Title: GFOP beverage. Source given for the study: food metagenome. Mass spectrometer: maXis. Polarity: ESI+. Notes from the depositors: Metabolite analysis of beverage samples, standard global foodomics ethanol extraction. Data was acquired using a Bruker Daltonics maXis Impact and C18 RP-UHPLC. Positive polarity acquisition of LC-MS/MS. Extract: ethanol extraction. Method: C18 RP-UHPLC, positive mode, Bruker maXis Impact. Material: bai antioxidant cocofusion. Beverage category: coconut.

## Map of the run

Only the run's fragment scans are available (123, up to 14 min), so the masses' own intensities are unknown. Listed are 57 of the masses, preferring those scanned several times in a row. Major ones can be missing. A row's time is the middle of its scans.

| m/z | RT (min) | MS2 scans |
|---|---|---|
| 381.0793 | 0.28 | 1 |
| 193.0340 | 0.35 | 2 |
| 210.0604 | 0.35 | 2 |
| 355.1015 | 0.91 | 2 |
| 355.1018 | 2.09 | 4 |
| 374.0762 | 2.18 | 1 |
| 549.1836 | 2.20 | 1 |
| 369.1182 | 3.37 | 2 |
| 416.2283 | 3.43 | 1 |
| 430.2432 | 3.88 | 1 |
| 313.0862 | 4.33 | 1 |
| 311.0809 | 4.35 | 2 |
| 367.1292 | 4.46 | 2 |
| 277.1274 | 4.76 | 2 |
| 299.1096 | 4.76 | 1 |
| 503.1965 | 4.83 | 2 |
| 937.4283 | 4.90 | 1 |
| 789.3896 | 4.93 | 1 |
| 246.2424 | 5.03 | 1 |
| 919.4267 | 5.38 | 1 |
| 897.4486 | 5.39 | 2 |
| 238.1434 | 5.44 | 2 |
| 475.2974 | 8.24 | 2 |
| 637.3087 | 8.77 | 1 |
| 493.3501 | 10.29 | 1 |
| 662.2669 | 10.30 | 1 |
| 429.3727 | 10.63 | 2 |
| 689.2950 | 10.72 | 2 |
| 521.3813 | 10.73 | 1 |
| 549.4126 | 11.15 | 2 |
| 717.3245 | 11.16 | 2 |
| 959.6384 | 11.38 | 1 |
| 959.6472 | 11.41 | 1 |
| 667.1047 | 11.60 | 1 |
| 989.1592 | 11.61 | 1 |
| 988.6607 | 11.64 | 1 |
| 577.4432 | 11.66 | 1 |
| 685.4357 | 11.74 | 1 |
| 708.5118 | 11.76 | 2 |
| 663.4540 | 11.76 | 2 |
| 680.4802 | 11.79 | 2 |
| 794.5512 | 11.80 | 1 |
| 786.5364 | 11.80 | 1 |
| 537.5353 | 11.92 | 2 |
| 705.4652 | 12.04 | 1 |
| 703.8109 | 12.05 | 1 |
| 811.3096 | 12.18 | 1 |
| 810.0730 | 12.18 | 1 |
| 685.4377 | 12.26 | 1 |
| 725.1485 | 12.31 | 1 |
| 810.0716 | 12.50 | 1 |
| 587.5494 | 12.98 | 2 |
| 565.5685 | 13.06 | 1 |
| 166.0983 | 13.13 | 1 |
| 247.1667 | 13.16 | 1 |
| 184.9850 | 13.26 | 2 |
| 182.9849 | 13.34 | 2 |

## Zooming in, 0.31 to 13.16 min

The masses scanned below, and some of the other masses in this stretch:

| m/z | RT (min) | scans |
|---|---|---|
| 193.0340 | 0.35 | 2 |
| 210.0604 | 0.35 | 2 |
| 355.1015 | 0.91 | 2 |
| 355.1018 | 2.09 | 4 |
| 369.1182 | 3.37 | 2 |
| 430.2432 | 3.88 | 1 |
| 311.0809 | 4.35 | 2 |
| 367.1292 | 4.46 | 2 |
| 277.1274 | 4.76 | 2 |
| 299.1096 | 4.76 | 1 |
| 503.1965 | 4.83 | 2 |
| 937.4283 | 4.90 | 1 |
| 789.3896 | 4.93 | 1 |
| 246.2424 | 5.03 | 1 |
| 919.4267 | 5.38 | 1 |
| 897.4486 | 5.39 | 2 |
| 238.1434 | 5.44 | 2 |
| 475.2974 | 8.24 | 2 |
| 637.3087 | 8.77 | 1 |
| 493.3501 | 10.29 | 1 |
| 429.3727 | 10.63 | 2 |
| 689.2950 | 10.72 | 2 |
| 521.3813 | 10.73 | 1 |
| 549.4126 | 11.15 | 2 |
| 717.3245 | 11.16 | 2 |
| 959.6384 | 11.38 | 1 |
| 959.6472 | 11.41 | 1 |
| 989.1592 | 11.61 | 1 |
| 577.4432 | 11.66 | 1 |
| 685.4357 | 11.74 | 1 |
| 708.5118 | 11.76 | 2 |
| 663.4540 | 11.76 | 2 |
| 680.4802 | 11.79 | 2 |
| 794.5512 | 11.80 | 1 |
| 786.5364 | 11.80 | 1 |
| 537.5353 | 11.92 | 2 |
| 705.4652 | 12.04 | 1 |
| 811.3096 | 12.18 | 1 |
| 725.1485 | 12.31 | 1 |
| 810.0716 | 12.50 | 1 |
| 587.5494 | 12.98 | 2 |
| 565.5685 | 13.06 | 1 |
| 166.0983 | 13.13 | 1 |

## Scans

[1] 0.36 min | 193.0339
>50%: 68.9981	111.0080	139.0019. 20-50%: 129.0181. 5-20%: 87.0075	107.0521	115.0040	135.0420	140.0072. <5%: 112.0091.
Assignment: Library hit: Citric acid; C6H8O7; [M+H]+; O=C(O)CC(O)(CC(=O)O)C(=O)O.
Peak formulas, by exact mass:
  87.0075 C3H3O3+
  111.0080 C5H3O3+
  129.0181 C5H5O4+ (CH2O2 + H2O lost)

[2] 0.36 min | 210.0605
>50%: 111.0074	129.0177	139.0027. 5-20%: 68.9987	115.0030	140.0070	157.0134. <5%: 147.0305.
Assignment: Comes out with scan 1, and together they fit one molecule, C6H8O7, as [M+H]+ there and [M+NH4]+ here. [M+NH4]+ of C6H8O7, probably Citric acid, O=C(O)CC(O)(CC(=O)O)C(=O)O. (p = 0.79).
Ranked candidates for C6H8O7 [M+NH4]+:
  Citric acid, O=C(O)CC(O)(CC(=O)O)C(=O)O: 0.79
  not listed: 0.21
Peak formulas, by exact mass:
  111.0074 C5H3O3+
  115.0030 C4H3O4+
  129.0177 C5H5O4+
  157.0134 C6H5O5+ (2 H2O + NH3 lost)

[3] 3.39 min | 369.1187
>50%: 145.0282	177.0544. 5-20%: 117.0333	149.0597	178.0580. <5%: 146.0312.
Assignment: C17H20O9, seen as [M+H]+. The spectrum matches 4-Feruloylquinic acid, COc1cc(C=CC(=O)OC2C(O)CC(O)(C(=O)O)CC2O)ccc1O (MSI level 2). Could also be 3-O-Feruloylquinic acid (COc1cc(C=CC(=O)OC2CC(O)(C(=O)O)CC(O)C2O)ccc1O).
Peak formulas, by exact mass:
  117.0333 C8H5O+
  145.0282 C9H5O2+
  149.0597 C9H9O2+
  177.0544 C10H9O3+

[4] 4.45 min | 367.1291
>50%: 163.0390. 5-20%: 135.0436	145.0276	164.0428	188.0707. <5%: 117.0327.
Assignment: [M+H]+ of N-Caffeoyltryptophan (C20H18N2O5); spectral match. O=C(C=Cc1ccc(O)c(O)c1)NC(Cc1c[nH]c2ccccc12)C(=O)O.
Peak formulas, by exact mass:
  117.0327 C8H5O+
  135.0436 C8H7O2+ (piece *C=Cc1ccc(O)c(O)c1)
  145.0276 C9H5O2+
  163.0390 C9H7O3+ caffeoyl acylium
  188.0707 C11H10NO2+ (piece *C(Cc1c[nH]c2ccccc12)C(=O)O)

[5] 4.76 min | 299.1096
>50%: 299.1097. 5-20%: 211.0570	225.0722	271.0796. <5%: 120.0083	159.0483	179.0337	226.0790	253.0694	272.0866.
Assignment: C12H20O7, seen as [M+Na]+; assigned to Triethyl citrate, CCOC(=O)CC(O)(CC(=O)OCC)C(=O)OCC. (p = 0.91).
Ranked candidates for C12H20O7 [M+Na]+:
  Triethyl citrate, CCOC(=O)CC(O)(CC(=O)OCC)C(=O)OCC: 0.91
  not listed: 0.09
Peak formulas, by exact mass:
  179.0337 C9H7O4+
  211.0570 C8H12NaO5+ (C4H8O2 lost)
  225.0722 C9H14NaO5+ (C3H6O2 lost)
  253.0694 C10H14NaO6+ (C2H6O lost)
  271.0796 C10H16NaO7+ (C2H4 lost)
  299.1097 C12H20NaO7+ precursor

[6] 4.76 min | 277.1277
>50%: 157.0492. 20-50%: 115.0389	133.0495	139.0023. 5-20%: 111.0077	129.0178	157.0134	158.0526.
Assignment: Comes out with scan 5, and together they fit one molecule, C12H20O7, as [M+Na]+ there and [M+H]+ here. Putatively Triethyl citrate (C12H20O7, [M+H]+): CCOC(=O)CC(O)(CC(=O)OCC)C(=O)OCC No standard was run, so an isomer is possible.
Peak formulas, by exact mass:
  111.0077 C5H3O3+
  115.0389 C5H7O3+
  129.0178 C5H5O4+
  133.0495 C5H9O4+
  157.0492 C7H9O4+

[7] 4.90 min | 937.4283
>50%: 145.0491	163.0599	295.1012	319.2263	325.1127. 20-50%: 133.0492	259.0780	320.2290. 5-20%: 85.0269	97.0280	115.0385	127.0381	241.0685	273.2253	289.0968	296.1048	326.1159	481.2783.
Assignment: Likely formula C43H68O22 ([M+H]+, ion C43H69O22+). (p = 0.98).
Ranked candidates for C43H68O22 [M+H]+:
  C=C1CC23CCC4C(C)(C(=O)OC5OC(CO)C(O)C(O)C5O)CCCC4(C)C2CC(OC2OC(CO)C(O)C(OC4OC(CO)C(O)C(O)C4O)C2OC2OCC(O)C(O)C2O)C1C3: 0.09
  C=C1CC23CCC4C(C)(C(=O)OC5OC(CO)C(O)C(O)C5O)CCCC4(C)C2CCC1(OC1OC(CO)C(O)C(OC2OC(CO)C(O)C(O)C2O)C1OC1OCC(O)C(O)C1O)C3: 0.08
  C=C1CC23CCC4C(C)(C(=O)OC5OC(CO)C(O)C(O)C5O)CCCC4(C)C2CCC1(OC1OC(CO)C(O)C(OC2OCC(O)C(O)C2O)C1OC1OC(CO)C(O)C(O)C1O)C3: 0.05
  C=C1CC23CCC4C(C)(C(=O)OC5OC(COC6OCC(O)C(O)C6O)C(O)C(O)C5O)CCCC4(C)C2CCC1(OC1OC(CO)C(O)C(O)C1OC1OC(CO)C(O)C(O)C1O)C3: 0.04
  C=C1CC23CCC4C(C)(C(=O)OC5OC(CO)C(O)C(OC6OC(CO)C(O)C(O)C6O)C5OC5OCC(O)C(O)C5O)CCCC4(C)C2CCC1(OC1OC(CO)C(O)C(O)C1O)C3: 0.03
  not listed: 0.71
Peak formulas, by exact mass:
  97.0280 C5H5O2+
  115.0385 C5H7O3+
  127.0381 C6H7O3+
  133.0492 C5H9O4+
  145.0491 C6H9O4+
  163.0599 C6H11O5+
  295.1012 C11H19O9+
  319.2263 C20H31O3+
  325.1127 C12H21O10+
  481.2783 C26H41O8+

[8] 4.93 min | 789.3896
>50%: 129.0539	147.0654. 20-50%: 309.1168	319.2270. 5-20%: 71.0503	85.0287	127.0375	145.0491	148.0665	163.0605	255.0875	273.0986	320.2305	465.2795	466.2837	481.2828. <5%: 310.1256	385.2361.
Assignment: C38H60O17, seen as [M+H]+. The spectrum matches Dulcoside a, C=C1CC23CCC4C(C)(C(=O)OC5OC(CO)C(O)C(O)C5O)CCCC4(C)C2CCC1(OC1OC(CO)C(O)C(O)C1OC1OC(C)C(O)C(O)C1O)C3 (MSI level 2). No standard was run, so an isomer is possible.
Peak formulas, by exact mass:
  85.0287 C4H5O2+
  129.0539 C6H9O3+
  145.0491 C6H9O4+
  147.0654 C6H11O4+
  163.0605 C6H11O5+
  255.0875 C12H15O6+
  309.1168 C12H21O9+
  319.2270 C20H31O3+

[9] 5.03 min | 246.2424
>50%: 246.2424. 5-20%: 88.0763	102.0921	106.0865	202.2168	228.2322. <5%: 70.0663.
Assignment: Ion formula C14H32NO2+; adduct and structure open. (p = 1.00).
Peak formulas, by exact mass:
  202.2168 C12H28NO+ (C2H4O lost)
  228.2322 C14H30NO+ (H2O lost)
  246.2424 C14H32NO2+ precursor

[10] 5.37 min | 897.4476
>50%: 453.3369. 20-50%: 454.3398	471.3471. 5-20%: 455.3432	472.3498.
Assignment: Ion formula C45H69O18+; adduct and structure open. (p = 0.92).
Peak formulas, by exact mass:
  453.3369 C30H45O3+
  471.3471 C30H47O4+

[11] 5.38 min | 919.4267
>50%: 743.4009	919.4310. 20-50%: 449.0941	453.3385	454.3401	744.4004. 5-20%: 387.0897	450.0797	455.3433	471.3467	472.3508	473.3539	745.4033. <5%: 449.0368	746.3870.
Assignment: Best ion formula, uncertain: C45H68NaO18+. This ion alone may not settle the call. (p = 0.87).
Peak formulas, by exact mass:
  454.3401 C28H47NaO3+•
  471.3467 C30H47O4+
  472.3508 C28H49NaO4+•
  744.4004 C39H61NaO12+•
  919.4310 C45H68NaO18+ precursor

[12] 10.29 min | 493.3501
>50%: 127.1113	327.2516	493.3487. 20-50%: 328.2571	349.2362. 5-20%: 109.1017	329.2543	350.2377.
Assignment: Best ion formula, uncertain: C27H50NaO6+.
Peak formulas, by exact mass:
  109.1017 C8H13+
  127.1113 C8H15O+
  349.2362 C19H34NaO4+
  493.3487 C27H50NaO6+ precursor

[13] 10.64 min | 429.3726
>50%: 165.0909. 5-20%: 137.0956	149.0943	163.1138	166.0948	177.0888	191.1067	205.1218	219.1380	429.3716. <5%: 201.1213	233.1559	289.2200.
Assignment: Ion formula C29H49O2+; adduct and structure open. A better scan would help confirm this. (p = 0.94).
Peak formulas, by exact mass:
  137.0956 C9H13O+
  165.0909 C10H13O2+
  191.1067 C12H15O2+
  205.1218 C13H17O2+
  219.1380 C14H19O2+
  429.3716 C29H49O2+ precursor

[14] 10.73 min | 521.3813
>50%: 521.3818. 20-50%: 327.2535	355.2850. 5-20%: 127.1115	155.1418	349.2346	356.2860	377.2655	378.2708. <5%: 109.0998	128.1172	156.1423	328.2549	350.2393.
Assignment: Best ion formula, uncertain: C29H54NaO6+.
Peak formulas, by exact mass:
  127.1115 C8H15O+
  327.2535 C19H35O4+
  349.2346 C19H34NaO4+
  355.2850 C21H39O4+
  377.2655 C21H38NaO4+
  521.3818 C29H54NaO6+ precursor

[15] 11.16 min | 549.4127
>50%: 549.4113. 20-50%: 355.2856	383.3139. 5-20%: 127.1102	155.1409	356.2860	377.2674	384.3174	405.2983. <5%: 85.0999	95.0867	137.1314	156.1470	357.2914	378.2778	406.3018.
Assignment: Likely formula C31H58O6 ([M+Na]+, ion C31H58NaO6+). A better scan would help confirm this. (p = 0.92).
Peak formulas, by exact mass:
  137.1314 C10H17+
  355.2856 C21H39O4+
  377.2674 C21H38NaO4+
  405.2983 C23H42NaO4+
  549.4113 C31H58NaO6+ precursor

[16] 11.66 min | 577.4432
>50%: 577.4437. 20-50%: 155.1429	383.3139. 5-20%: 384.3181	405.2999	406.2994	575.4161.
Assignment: Best ion formula, uncertain: C33H62NaO6+.
Peak formulas, by exact mass:
  155.1429 C10H19O+
  577.4437 C33H62NaO6+ precursor

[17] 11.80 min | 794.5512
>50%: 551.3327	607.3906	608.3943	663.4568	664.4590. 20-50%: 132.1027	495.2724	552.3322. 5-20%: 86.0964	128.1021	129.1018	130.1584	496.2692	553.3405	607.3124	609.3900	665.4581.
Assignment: Low-mass fragments fit 130.1584 C8H20N+, 86.0964 C5H12N+.

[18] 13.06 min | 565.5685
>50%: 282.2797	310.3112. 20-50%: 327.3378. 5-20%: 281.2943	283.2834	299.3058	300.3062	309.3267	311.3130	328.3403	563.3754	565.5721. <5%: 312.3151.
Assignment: Likely formula C36H72N2O2 ([M+H]+, ion C36H73N2O2+). (p = 0.99). Likely class: Fatty Acyls.
Ranked candidates for C36H72N2O2 [M+H]+:
  N-[2-(hexadecanoylamino)ethyl]octadecanamide, CCCCCCCCCCCCCCCCCC(=O)NCCNC(=O)CCCCCCCCCCCCCCC: 0.61
  not listed: 0.39
Peak formulas, by exact mass:
  281.2943 C18H37N2+
  282.2797 C18H36NO+
  299.3058 C18H39N2O+
  309.3267 C20H41N2+
  310.3112 C20H40NO+
  327.3378 C20H43N2O+
  565.5721 C36H73N2O2+ precursor

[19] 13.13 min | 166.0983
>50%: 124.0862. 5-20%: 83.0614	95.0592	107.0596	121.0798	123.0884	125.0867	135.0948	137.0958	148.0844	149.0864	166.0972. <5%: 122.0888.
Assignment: Likely formula C8H11N3O ([M+H]+, ion C8H12N3O+). A better scan would help confirm this. (p = 0.84).
Peak formulas, by exact mass:
  107.0596 C6H7N2+ (C2H5NO lost)
  124.0862 C6H10N3+ (C2H2O lost)
  166.0972 C8H12N3O+ precursor

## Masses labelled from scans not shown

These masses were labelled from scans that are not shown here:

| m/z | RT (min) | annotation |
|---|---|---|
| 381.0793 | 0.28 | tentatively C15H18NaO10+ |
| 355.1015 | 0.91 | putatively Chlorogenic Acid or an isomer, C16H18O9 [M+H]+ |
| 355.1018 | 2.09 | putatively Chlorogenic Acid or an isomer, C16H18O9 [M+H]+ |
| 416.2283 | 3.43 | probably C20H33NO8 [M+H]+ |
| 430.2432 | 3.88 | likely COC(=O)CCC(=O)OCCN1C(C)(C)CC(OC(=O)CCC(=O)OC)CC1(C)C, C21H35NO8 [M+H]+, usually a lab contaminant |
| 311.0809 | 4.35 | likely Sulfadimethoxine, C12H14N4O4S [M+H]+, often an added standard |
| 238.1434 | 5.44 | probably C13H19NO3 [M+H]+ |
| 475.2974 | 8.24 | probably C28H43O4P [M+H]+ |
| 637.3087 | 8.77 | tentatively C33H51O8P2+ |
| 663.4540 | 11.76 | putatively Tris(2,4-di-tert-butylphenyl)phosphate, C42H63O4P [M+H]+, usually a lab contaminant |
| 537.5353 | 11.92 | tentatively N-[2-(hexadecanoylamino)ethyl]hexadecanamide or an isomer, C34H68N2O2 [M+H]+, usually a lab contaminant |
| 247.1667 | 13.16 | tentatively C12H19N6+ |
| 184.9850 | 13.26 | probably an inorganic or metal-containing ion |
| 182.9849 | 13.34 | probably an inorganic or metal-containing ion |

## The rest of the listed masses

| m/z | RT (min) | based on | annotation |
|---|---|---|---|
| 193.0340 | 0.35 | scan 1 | putatively Citric acid, C6H8O7 [M+H]+ |
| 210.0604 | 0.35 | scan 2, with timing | probably [M+NH4]+ of the molecule that gives 193.0340 (putatively Citric acid) |
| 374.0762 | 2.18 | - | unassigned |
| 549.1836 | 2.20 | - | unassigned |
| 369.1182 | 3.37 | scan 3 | putatively 4-Feruloylquinic acid or an isomer, C17H20O9 [M+H]+ |
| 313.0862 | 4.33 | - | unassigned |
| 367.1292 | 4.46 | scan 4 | putatively N-Caffeoyltryptophan, C20H18N2O5 [M+H]+ |
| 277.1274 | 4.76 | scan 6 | putatively Triethyl citrate, C12H20O7 [M+H]+, usually a lab contaminant |
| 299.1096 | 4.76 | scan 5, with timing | probably [M+Na]+ of the molecule that gives 277.1274 (putatively Triethyl citrate), usually a lab contaminant |
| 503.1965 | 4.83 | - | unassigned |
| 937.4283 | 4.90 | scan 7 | probably C43H68O22 [M+H]+ |
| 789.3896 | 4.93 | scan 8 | putatively Dulcoside a or an isomer, C38H60O17 [M+H]+ |
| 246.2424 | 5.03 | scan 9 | C14H32NO2+ |
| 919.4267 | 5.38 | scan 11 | tentatively C45H68NaO18+ |
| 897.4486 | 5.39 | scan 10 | C45H69O18+ |
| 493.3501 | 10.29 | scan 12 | tentatively C27H50NaO6+ |
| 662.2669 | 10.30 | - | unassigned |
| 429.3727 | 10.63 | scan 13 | probably C29H49O2+ |
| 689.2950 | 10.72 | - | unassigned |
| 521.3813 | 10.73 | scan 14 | tentatively C29H54NaO6+ |
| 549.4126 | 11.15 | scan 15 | probably C31H58O6 [M+Na]+ |
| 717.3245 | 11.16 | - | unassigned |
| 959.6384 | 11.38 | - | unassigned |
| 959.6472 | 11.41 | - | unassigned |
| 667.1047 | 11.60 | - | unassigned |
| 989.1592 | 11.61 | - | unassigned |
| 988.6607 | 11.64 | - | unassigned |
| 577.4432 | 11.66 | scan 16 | tentatively C33H62NaO6+ |
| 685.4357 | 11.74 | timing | probably [M+Na]+ of the molecule that gives 663.4540 (putatively Tris(2,4-di-tert-butylphenyl)phosphate), usually a lab contaminant |
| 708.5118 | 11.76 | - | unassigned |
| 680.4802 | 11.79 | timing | probably [M+NH4]+ of the molecule that gives 663.4540 (putatively Tris(2,4-di-tert-butylphenyl)phosphate), usually a lab contaminant |
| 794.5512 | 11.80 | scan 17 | unassigned |
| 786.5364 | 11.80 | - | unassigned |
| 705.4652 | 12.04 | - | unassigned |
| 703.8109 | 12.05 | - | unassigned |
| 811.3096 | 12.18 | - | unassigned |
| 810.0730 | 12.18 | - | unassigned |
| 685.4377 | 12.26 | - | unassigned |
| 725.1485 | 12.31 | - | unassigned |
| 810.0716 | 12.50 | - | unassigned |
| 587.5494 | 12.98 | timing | probably [M+Na]+ of the molecule that gives 565.5685 (C36H72N2O2) |
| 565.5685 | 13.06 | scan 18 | probably C36H72N2O2 [M+H]+ |
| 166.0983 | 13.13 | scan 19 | probably C8H11N3O [M+H]+ |

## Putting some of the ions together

- At 0.35 min, 2 masses probably come from one molecule, putatively Citric acid (C6H8O7): 193.0340 [M+H]+ and 210.0604 [M+NH4]+.
- At 4.76 min, 2 masses probably come from one molecule, putatively Triethyl citrate (C12H20O7), usually a lab contaminant: 277.1274 [M+H]+ and 299.1096 [M+Na]+.
- At 11.76 min, 3 masses probably come from one molecule, putatively Tris(2,4-di-tert-butylphenyl)phosphate (C42H63O4P), usually a lab contaminant: 663.4540 [M+H]+, 685.4357 [M+Na]+ and 680.4802 [M+NH4]+.
- At 13.06 min, 2 masses probably come from one molecule, C36H72N2O2: 565.5685 [M+H]+ and 587.5494 [M+Na]+.